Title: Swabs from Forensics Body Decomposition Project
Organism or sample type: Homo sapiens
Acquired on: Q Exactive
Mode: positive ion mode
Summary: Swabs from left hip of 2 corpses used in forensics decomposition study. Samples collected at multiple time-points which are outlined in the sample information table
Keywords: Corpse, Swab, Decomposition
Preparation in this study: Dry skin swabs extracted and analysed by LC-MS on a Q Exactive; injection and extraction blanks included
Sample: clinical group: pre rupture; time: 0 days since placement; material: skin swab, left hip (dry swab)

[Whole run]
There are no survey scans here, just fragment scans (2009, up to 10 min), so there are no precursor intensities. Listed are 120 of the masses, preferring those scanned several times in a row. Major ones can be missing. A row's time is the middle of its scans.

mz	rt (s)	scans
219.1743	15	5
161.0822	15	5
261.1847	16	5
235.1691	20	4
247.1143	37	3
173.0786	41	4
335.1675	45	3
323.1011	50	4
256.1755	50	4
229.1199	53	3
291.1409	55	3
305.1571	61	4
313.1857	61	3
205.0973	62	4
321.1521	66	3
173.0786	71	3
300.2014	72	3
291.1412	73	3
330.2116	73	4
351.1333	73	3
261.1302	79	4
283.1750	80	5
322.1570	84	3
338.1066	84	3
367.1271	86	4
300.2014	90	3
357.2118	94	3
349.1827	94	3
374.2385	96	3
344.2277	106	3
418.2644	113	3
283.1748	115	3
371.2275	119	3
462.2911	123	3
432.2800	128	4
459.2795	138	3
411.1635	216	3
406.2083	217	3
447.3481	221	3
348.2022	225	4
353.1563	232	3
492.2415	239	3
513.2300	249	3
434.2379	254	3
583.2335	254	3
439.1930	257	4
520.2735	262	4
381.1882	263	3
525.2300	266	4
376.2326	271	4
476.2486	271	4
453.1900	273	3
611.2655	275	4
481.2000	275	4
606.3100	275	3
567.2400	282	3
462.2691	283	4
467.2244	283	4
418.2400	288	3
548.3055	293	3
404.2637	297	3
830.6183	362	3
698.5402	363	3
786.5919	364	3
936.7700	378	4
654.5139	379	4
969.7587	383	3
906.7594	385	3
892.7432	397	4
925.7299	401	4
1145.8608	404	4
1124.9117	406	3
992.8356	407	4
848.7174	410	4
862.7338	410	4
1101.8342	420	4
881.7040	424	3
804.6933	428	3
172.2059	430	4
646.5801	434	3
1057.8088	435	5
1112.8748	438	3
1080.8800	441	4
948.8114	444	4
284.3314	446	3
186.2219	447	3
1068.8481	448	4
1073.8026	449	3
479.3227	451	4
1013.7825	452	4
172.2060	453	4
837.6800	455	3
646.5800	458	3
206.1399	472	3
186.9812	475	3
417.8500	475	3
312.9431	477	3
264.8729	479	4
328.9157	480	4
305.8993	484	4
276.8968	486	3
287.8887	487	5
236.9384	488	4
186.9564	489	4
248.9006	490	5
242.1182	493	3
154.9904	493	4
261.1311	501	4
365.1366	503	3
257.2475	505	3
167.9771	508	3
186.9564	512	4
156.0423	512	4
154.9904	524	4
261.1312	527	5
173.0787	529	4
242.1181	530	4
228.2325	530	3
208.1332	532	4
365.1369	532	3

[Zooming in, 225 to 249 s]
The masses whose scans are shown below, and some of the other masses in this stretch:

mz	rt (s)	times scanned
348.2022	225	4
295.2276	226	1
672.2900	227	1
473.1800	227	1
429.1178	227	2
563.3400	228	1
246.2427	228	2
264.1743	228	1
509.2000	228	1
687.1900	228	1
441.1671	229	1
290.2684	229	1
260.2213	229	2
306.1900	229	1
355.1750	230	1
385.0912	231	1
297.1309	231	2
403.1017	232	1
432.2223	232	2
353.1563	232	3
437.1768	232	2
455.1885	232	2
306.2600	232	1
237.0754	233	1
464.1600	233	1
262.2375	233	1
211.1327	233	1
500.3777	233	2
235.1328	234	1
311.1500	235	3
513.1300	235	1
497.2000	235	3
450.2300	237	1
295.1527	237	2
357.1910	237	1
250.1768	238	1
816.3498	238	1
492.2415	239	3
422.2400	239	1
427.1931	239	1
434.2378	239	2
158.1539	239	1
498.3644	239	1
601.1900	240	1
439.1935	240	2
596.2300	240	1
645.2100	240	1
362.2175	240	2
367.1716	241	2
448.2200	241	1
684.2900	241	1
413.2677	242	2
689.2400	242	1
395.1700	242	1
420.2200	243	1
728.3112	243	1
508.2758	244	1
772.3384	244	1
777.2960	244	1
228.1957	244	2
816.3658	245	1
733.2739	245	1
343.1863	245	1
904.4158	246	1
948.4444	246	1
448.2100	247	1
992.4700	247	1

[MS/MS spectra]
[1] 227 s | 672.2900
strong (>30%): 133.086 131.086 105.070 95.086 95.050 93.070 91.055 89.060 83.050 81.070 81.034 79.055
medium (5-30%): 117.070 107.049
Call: Low-mass fragments fit 131.086 C10H11+, 117.070 C9H9+, 107.049 C7H7O+, 105.070 C8H9+, 95.086 C7H11+, 95.050 C6H7O+, 93.070 C7H9+, 91.055 C7H7+, 89.060 C4H9O2+, 83.050 C5H7O+, 81.070 C6H9+, 81.034 C5H5O+, 79.055 C6H7+. Commonly read as 91.055 (benzyl or tropylium), 89.060 (polyethylene glycol unit), though other structures fit.

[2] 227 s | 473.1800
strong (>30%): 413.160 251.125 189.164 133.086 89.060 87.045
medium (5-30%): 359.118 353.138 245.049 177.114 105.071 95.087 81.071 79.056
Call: Best ion formula, uncertain: C20H34NaO9S+. This ion alone may not settle the call. Confidence 0.86.
Annotated peaks:
87.045 = C4H7O2+
89.060 = C4H9O2+
189.164 = C14H21+
245.049 = C10H13O5S+
251.125 = C12H20NaO4+
359.118 = C16H23O7S+
413.160 = C18H30NaO7S+ loss of C2H4O2

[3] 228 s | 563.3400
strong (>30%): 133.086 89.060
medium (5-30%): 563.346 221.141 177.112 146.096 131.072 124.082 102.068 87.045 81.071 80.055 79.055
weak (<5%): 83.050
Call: Low-mass fragments fit 89.060 C4H9O2+, 87.045 C4H7O2+, 79.055 C6H7+. Commonly read as 89.060 (polyethylene glycol unit), though other structures fit.

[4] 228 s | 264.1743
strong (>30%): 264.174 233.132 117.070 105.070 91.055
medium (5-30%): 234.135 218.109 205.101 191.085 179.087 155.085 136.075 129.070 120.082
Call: Ion formula C19H22N+; adduct and structure open. Confidence 1.00.
Annotated peaks:
91.055 = C7H7+
105.070 = C8H9+
117.070 = C9H9+
129.070 = C10H9+
155.085 = C12H11+
191.085 = C15H11+ loss of C4H11N
205.101 = C16H13+ loss of C3H9N
218.109 = C17H14+•
233.132 = C18H17+ loss of CH5N
264.174 = C19H22N+ (precursor)

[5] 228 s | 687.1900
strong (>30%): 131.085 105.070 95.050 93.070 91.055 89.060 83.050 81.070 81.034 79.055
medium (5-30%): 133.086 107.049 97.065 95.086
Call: Candidate ion formulas, none certain: C33H35O16+, score 0.71; C31H36NaO16+, score 0.15. The first would be C33H34O16 as [M+H]+. Under C33H35O16+: fragments: 131.085 C10H11+, 107.049 C7H7O+, 105.070 C8H9+, 97.065 C6H9O+, 95.086 C7H11+, 95.050 C6H7O+, 93.070 C7H9+, 91.055 C7H7+, 89.060 C4H9O2+, 83.050 C5H7O+, 81.070 C6H9+, 81.034 C5H5O+, 79.055 C6H7+.

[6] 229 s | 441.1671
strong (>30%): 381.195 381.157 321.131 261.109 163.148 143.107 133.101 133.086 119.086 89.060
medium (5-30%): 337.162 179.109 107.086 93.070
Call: Low-mass fragments fit 163.148 C12H19+, 119.086 C9H11+, 107.086 C8H11+, 93.070 C7H9+, 89.060 C4H9O2+. Commonly read as 89.060 (polyethylene glycol unit), though other structures fit.

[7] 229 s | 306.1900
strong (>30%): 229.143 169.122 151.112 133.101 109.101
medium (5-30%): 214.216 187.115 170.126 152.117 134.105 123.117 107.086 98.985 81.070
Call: C14H28NO6+; most likely C14H24O6 as [M+NH4]+. No structure assigned. Confidence 0.96.
Annotated peaks:
81.070 = C6H9+
107.086 = C8H11+
109.101 = C8H13+
123.117 = C9H15+
151.112 = C10H15O+
169.122 = C10H17O2+
229.143 = C12H21O4+ loss of C2H7NO2

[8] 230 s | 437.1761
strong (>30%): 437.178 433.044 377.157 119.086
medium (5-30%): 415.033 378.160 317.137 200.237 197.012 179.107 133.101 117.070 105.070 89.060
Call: C20H30NaO9+; most likely C20H30O9 as [M+Na]+. No structure assigned. Confidence 0.96.
Annotated peaks:
89.060 = C4H9O2+
105.070 = C8H9+
117.070 = C9H9+
119.086 = C9H11+
179.107 = C11H15O2+
317.137 = C16H22NaO5+
377.157 = C18H26NaO7+ loss of C2H4O2
437.178 = C20H30NaO9+ (precursor)

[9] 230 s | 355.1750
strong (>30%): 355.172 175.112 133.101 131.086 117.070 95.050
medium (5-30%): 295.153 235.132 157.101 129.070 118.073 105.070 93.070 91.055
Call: C18H27O7+; most likely C18H26O7 as [M+H]+. No structure assigned. Confidence 0.94.
Annotated peaks:
91.055 = C7H7+
93.070 = C7H9+
95.050 = C6H7O+
105.070 = C8H9+
117.070 = C9H9+
129.070 = C10H9+
131.086 = C10H11+
157.101 = C12H13+
175.112 = C12H15O+
235.132 = C14H19O3+
355.172 = C18H27O7+ (precursor)

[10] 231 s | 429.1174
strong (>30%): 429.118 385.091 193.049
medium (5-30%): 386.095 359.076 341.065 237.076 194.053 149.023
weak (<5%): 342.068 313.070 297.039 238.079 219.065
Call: Ion formula C22H21O9+; adduct and structure open. Confidence 0.95.
Annotated peaks:
149.023 = C8H5O3+
193.049 = C10H9O4+
219.065 = C12H11O4+
237.076 = C12H13O5+
297.039 = C16H9O6+
313.070 = C17H13O6+
341.065 = C18H13O7+ loss of C4H8O2
359.076 = C18H15O8+ loss of C4H6O
385.091 = C20H17O8+ loss of C2H4O
429.118 = C22H21O9+ (precursor)

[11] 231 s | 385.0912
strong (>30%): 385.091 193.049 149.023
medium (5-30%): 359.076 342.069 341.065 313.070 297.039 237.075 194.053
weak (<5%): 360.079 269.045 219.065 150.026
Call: Ion formula C20H17O8+; adduct and structure open. Confidence 0.98.
Annotated peaks:
149.023 = C8H5O3+
193.049 = C10H9O4+
237.075 = C12H13O5+
269.045 = C15H9O5+
297.039 = C16H9O6+ loss of C4H8O2
313.070 = C17H13O6+ loss of C3H4O2
341.065 = C18H13O7+ loss of C2H4O
359.076 = C18H15O8+ loss of C2H2
385.091 = C20H17O8+ (precursor)

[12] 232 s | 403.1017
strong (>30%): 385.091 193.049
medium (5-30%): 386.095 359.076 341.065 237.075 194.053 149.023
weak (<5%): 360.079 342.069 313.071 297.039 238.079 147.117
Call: Ion formula C20H19O9+; adduct and structure open. Confidence 0.99.
Annotated peaks:
149.023 = C8H5O3+
193.049 = C10H9O4+
237.075 = C12H13O5+
341.065 = C18H13O7+ loss of C2H6O2
359.076 = C18H15O8+ loss of C2H4O
385.091 = C20H17O8+ loss of H2O

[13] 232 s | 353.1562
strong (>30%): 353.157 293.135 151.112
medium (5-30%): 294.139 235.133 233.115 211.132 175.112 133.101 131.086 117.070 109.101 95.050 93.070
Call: C16H26NaO7+; most likely C16H26O7 as [M+Na]+. No structure assigned. Confidence 0.99.
Annotated peaks:
93.070 = C7H9+
95.050 = C6H7O+
109.101 = C8H13+
117.070 = C9H9+
131.086 = C10H11+
151.112 = C10H15O+
175.112 = C12H15O+
211.132 = C12H19O3+
233.115 = C12H18NaO3+
235.133 = C14H19O3+
293.135 = C14H22NaO5+ loss of C2H4O2
353.157 = C16H26NaO7+ (precursor)

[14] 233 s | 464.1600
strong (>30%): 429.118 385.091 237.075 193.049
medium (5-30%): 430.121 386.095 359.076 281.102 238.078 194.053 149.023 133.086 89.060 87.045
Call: Low-mass fragments fit 89.060 C4H9O2+, 87.045 C4H7O2+. Commonly read as 89.060 (polyethylene glycol unit), though other structures fit.

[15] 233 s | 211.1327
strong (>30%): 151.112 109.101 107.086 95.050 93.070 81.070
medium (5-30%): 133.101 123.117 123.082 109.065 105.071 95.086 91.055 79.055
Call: C12H19O3+; most likely C12H18O3 as [M+H]+. No structure assigned. Confidence 0.88.
Annotated peaks:
79.055 = C6H7+
81.070 = C6H9+
91.055 = C7H7+
93.070 = C7H9+
95.050 = C6H7O+
95.086 = C7H11+
107.086 = C8H11+
109.065 = C7H9O+
109.101 = C8H13+
123.117 = C9H15+ loss of C3H4O3
151.112 = C10H15O+ loss of C2H4O2

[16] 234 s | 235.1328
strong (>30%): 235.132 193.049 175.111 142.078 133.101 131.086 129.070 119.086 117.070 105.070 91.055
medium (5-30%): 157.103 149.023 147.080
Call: Ion formula C14H19O3+; adduct and structure open. May be an in-source fragment. Confidence 1.00.
Annotated peaks:
91.055 = C7H7+
105.070 = C8H9+
117.070 = C9H9+
119.086 = C9H11+
129.070 = C10H9+
131.086 = C10H11+
142.078 = C11H10+•
147.080 = C10H11O+ loss of C4H8O2
149.023 = C8H5O3+ loss of C6H14
175.111 = C12H15O+ loss of C2H4O2
235.132 = C14H19O3+ (precursor)

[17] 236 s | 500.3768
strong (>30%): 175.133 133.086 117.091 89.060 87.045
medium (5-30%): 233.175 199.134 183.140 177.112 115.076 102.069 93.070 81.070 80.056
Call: C24H54NO9+; most likely C24H50O9 as [M+NH4]+. No structure assigned. Confidence 0.90.
Annotated peaks:
81.070 = C6H9+
87.045 = C4H7O2+
89.060 = C4H9O2+
93.070 = C7H9+
115.076 = C6H11O2+
117.091 = C6H13O2+
175.133 = C9H19O3+
199.134 = C11H19O3+
233.175 = C12H25O4+

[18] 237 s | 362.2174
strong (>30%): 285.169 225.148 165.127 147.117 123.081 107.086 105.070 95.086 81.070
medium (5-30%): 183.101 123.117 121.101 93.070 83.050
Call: C17H32NO7+; most likely C17H28O7 as [M+NH4]+. No structure assigned. Confidence 0.96.
Annotated peaks:
81.070 = C6H9+
83.050 = C5H7O+
93.070 = C7H9+
95.086 = C7H11+
105.070 = C8H9+
107.086 = C8H11+
121.101 = C9H13+
123.081 = C8H11O+
123.117 = C9H15+
147.117 = C11H15+
165.127 = C11H17O+
183.101 = C10H15O3+
225.148 = C13H21O3+
285.169 = C15H25O5+ loss of C2H7NO2

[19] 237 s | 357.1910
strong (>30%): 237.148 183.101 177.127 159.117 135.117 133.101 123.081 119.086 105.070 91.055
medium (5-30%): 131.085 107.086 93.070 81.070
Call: Ion formula C18H29O7+; adduct and structure open. Confidence 1.00.
Annotated peaks:
81.070 = C6H9+
91.055 = C7H7+
93.070 = C7H9+
105.070 = C8H9+
107.086 = C8H11+
119.086 = C9H11+
123.081 = C8H11O+
131.085 = C10H11+
135.117 = C10H15+
159.117 = C12H15+
177.127 = C12H17O+
183.101 = C10H15O3+
237.148 = C14H21O3+

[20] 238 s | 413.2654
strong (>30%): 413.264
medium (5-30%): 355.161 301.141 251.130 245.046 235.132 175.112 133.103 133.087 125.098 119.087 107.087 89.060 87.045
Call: Low-mass fragments fit 89.060 C4H9O2+. Commonly read as 89.060 (polyethylene glycol unit), though other structures fit.

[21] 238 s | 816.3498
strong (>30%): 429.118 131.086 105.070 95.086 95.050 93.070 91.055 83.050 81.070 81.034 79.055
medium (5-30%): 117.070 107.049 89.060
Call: Low-mass fragments fit 131.086 C10H11+, 117.070 C9H9+, 107.049 C7H7O+, 105.070 C8H9+, 95.086 C7H11+, 95.050 C6H7O+, 93.070 C7H9+, 91.055 C7H7+, 89.060 C4H9O2+, 83.050 C5H7O+, 81.070 C6H9+, 81.034 C5H5O+, 79.055 C6H7+. Commonly read as 91.055 (benzyl or tropylium), 89.060 (polyethylene glycol unit), though other structures fit.

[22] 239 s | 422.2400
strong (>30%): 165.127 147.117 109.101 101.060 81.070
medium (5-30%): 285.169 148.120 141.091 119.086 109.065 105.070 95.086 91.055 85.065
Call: C19H36NO9+; most likely C19H32O9 as [M+NH4]+. No structure assigned. Confidence 0.95.
Annotated peaks:
81.070 = C6H9+
85.065 = C5H9O+
91.055 = C7H7+
95.086 = C7H11+
101.060 = C5H9O2+
105.070 = C8H9+
109.065 = C7H9O+
109.101 = C8H13+
119.086 = C9H11+
141.091 = C8H13O2+
147.117 = C11H15+
165.127 = C11H17O+
285.169 = C15H25O5+

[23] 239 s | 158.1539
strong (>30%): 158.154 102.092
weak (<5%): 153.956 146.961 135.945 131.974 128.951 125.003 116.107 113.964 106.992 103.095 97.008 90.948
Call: C9H20NO+; most likely C9H19NO as [M+H]+. No structure assigned. Confidence 0.97.
Annotated peaks:
102.092 = C5H12NO+ loss of C4H8
158.154 = C9H20NO+ (precursor)

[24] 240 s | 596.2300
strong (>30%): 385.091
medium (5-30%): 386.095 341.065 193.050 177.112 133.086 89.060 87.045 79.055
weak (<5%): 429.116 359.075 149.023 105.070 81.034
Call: Low-mass fragments fit 89.060 C4H9O2+, 87.045 C4H7O2+, 79.055 C6H7+. Commonly read as 89.060 (polyethylene glycol unit), though other structures fit.

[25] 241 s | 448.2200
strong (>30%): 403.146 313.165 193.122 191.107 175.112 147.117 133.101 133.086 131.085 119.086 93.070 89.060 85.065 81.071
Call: Best ion formula, uncertain: C20H34NO10+. This scan alone may not settle the call. Confidence 0.78.
Annotated peaks:
81.071 = C6H9+
85.065 = C5H9O+
89.060 = C4H9O2+
93.070 = C7H9+
119.086 = C9H11+
131.085 = C10H11+
147.117 = C11H15+
175.112 = C12H15O+
191.107 = C12H15O2+
193.122 = C12H17O2+
313.165 = C16H25O6+

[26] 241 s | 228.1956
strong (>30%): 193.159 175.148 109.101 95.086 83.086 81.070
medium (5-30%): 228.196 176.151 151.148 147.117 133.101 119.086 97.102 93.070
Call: Ion formula C13H26NO2+; adduct and structure open. Confidence 1.00.
Annotated peaks:
81.070 = C6H9+
83.086 = C6H11+
93.070 = C7H9+
95.086 = C7H11+
97.102 = C7H13+
109.101 = C8H13+
119.086 = C9H11+
147.117 = C11H15+
151.148 = C11H19+ loss of C2H7NO2
175.148 = C13H19+ loss of 2 H2O + NH3
193.159 = C13H21O+ loss of H2O + NH3
228.196 = C13H26NO2+ (precursor)

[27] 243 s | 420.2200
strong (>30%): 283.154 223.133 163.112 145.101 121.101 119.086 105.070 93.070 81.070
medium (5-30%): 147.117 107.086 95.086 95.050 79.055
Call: C19H34NO9+; most likely C19H30O9 as [M+NH4]+. No structure assigned. Confidence 0.94.
Annotated peaks:
79.055 = C6H7+
81.070 = C6H9+
93.070 = C7H9+
95.050 = C6H7O+
95.086 = C7H11+
105.070 = C8H9+
107.086 = C8H11+
119.086 = C9H11+
121.101 = C9H13+
145.101 = C11H13+
147.117 = C11H15+
163.112 = C11H15O+
223.133 = C13H19O3+
283.154 = C15H23O5+
Chance of each structure for C19H30O9 [M+NH4]+:
CC(=O)OCC(OC(C)=O)C(OC(C)=O)C1OC(C)(C)CC(OC(C)=O)C1C, p=7%
CCC(OC(C)=O)C(C)C1OC(OC(C)=O)(C(=O)OC)CC(OC(C)=O)C1C, p=3%
none of these, p=90%

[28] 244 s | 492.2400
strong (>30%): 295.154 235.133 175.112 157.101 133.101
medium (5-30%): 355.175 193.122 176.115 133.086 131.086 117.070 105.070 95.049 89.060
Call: C22H38NO11+; most likely C22H34O11 as [M+NH4]+. No structure assigned. Confidence 0.98.
Annotated peaks:
89.060 = C4H9O2+
95.049 = C6H7O+
105.070 = C8H9+
117.070 = C9H9+
131.086 = C10H11+
157.101 = C12H13+
175.112 = C12H15O+
193.122 = C12H17O2+
235.133 = C14H19O3+
295.154 = C16H23O5+
355.175 = C18H27O7+

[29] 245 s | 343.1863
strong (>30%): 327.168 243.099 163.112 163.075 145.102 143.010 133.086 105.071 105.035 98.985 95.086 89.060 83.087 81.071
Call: Low-mass fragments fit 145.102 C11H13+, 95.086 C7H11+, 89.060 C4H9O2+, 81.071 C6H9+. Commonly read as 89.060 (polyethylene glycol unit), though other structures fit.

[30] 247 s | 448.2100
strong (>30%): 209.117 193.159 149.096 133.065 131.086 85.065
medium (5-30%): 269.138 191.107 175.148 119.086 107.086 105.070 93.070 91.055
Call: Low-mass fragments fit 131.086 C10H11+, 119.086 C9H11+, 107.086 C8H11+, 105.070 C8H9+, 93.070 C7H9+, 91.055 C7H7+, 85.065 C5H9O+. Commonly read as 91.055 (benzyl or tropylium), though other structures fit. Candidate ion formulas, none certain: C19H34N3O7S+, score 0.16.

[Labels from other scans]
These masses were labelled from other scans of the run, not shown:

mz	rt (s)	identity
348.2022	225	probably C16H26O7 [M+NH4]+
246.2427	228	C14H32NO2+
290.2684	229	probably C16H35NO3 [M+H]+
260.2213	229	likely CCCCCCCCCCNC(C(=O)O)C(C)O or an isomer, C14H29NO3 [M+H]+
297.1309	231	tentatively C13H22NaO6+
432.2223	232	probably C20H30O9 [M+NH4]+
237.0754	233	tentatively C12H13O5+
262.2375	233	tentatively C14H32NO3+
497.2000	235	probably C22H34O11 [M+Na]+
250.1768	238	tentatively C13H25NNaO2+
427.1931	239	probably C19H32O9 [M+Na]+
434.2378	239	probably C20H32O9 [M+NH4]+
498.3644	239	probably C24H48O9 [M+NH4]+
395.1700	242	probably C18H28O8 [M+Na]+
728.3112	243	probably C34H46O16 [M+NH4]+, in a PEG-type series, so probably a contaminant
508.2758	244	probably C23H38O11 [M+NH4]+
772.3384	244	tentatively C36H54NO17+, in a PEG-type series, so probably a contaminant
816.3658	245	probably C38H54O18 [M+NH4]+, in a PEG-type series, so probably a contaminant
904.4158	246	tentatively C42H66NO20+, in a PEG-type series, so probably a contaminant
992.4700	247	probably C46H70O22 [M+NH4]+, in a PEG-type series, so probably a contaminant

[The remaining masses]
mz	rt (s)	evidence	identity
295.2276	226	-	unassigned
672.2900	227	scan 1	unassigned
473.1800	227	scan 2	tentatively C20H34NaO9S+
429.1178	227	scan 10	C22H21O9+
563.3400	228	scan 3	unassigned
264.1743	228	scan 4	C19H22N+
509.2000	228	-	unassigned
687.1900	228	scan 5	unassigned
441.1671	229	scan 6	unassigned
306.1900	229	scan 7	probably C14H24O6 [M+NH4]+
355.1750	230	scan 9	probably C18H26O7 [M+H]+
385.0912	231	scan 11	C20H17O8+
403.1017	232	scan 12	C20H19O9+
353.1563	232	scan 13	probably C16H26O7 [M+Na]+
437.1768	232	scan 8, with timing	probably [M+Na]+ of the molecule that gives 432.2223 (C20H30O9)
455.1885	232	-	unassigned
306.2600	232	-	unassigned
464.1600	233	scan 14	unassigned
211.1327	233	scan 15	probably C12H18O3 [M+H]+
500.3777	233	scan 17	probably C24H50O9 [M+NH4]+
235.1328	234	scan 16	C14H19O3+
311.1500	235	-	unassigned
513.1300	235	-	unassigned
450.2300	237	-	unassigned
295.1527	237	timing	probably [M+H-2H2O]+ of the molecule that gives 353.1563 (C16H26O7)
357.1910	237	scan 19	C18H29O7+
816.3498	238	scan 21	unassigned
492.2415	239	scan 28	probably C22H34O11 [M+NH4]+
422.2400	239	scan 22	probably C19H32O9 [M+NH4]+
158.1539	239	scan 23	probably C9H19NO [M+H]+
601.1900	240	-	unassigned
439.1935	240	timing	probably [M+Na]+ of the molecule that gives 434.2378 (C20H32O9)
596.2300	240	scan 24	unassigned
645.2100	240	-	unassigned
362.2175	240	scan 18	probably C17H28O7 [M+NH4]+
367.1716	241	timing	probably [M+Na]+ of the molecule that gives 362.2175 (C17H28O7)
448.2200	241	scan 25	tentatively C20H34NO10+
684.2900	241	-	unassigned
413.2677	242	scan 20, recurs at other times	unassigned (perhaps background, or a peak's tail)
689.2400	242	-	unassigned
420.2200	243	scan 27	probably C19H30O9 [M+NH4]+
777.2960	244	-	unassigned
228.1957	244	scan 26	C13H26NO2+
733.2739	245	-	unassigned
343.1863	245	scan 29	unassigned
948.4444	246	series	likely an ethoxylated polymer, in a series 44.026 Da apart in neutral mass
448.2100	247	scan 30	unassigned

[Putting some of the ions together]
- At 232 s, 2 masses probably come from one molecule, C20H30O9: 432.2223 [M+NH4]+ and 437.1768 [M+Na]+.
- At 232 s, 2 masses probably come from one molecule, C16H26O7: 353.1563 [M+Na]+ and 295.1527 [M+H-2H2O]+.
- At 239 s, 2 masses probably come from one molecule, C20H32O9: 434.2378 [M+NH4]+ and 439.1935 [M+Na]+.
- At 240 s, 2 masses probably come from one molecule, C17H28O7: 362.2175 [M+NH4]+ and 367.1716 [M+Na]+.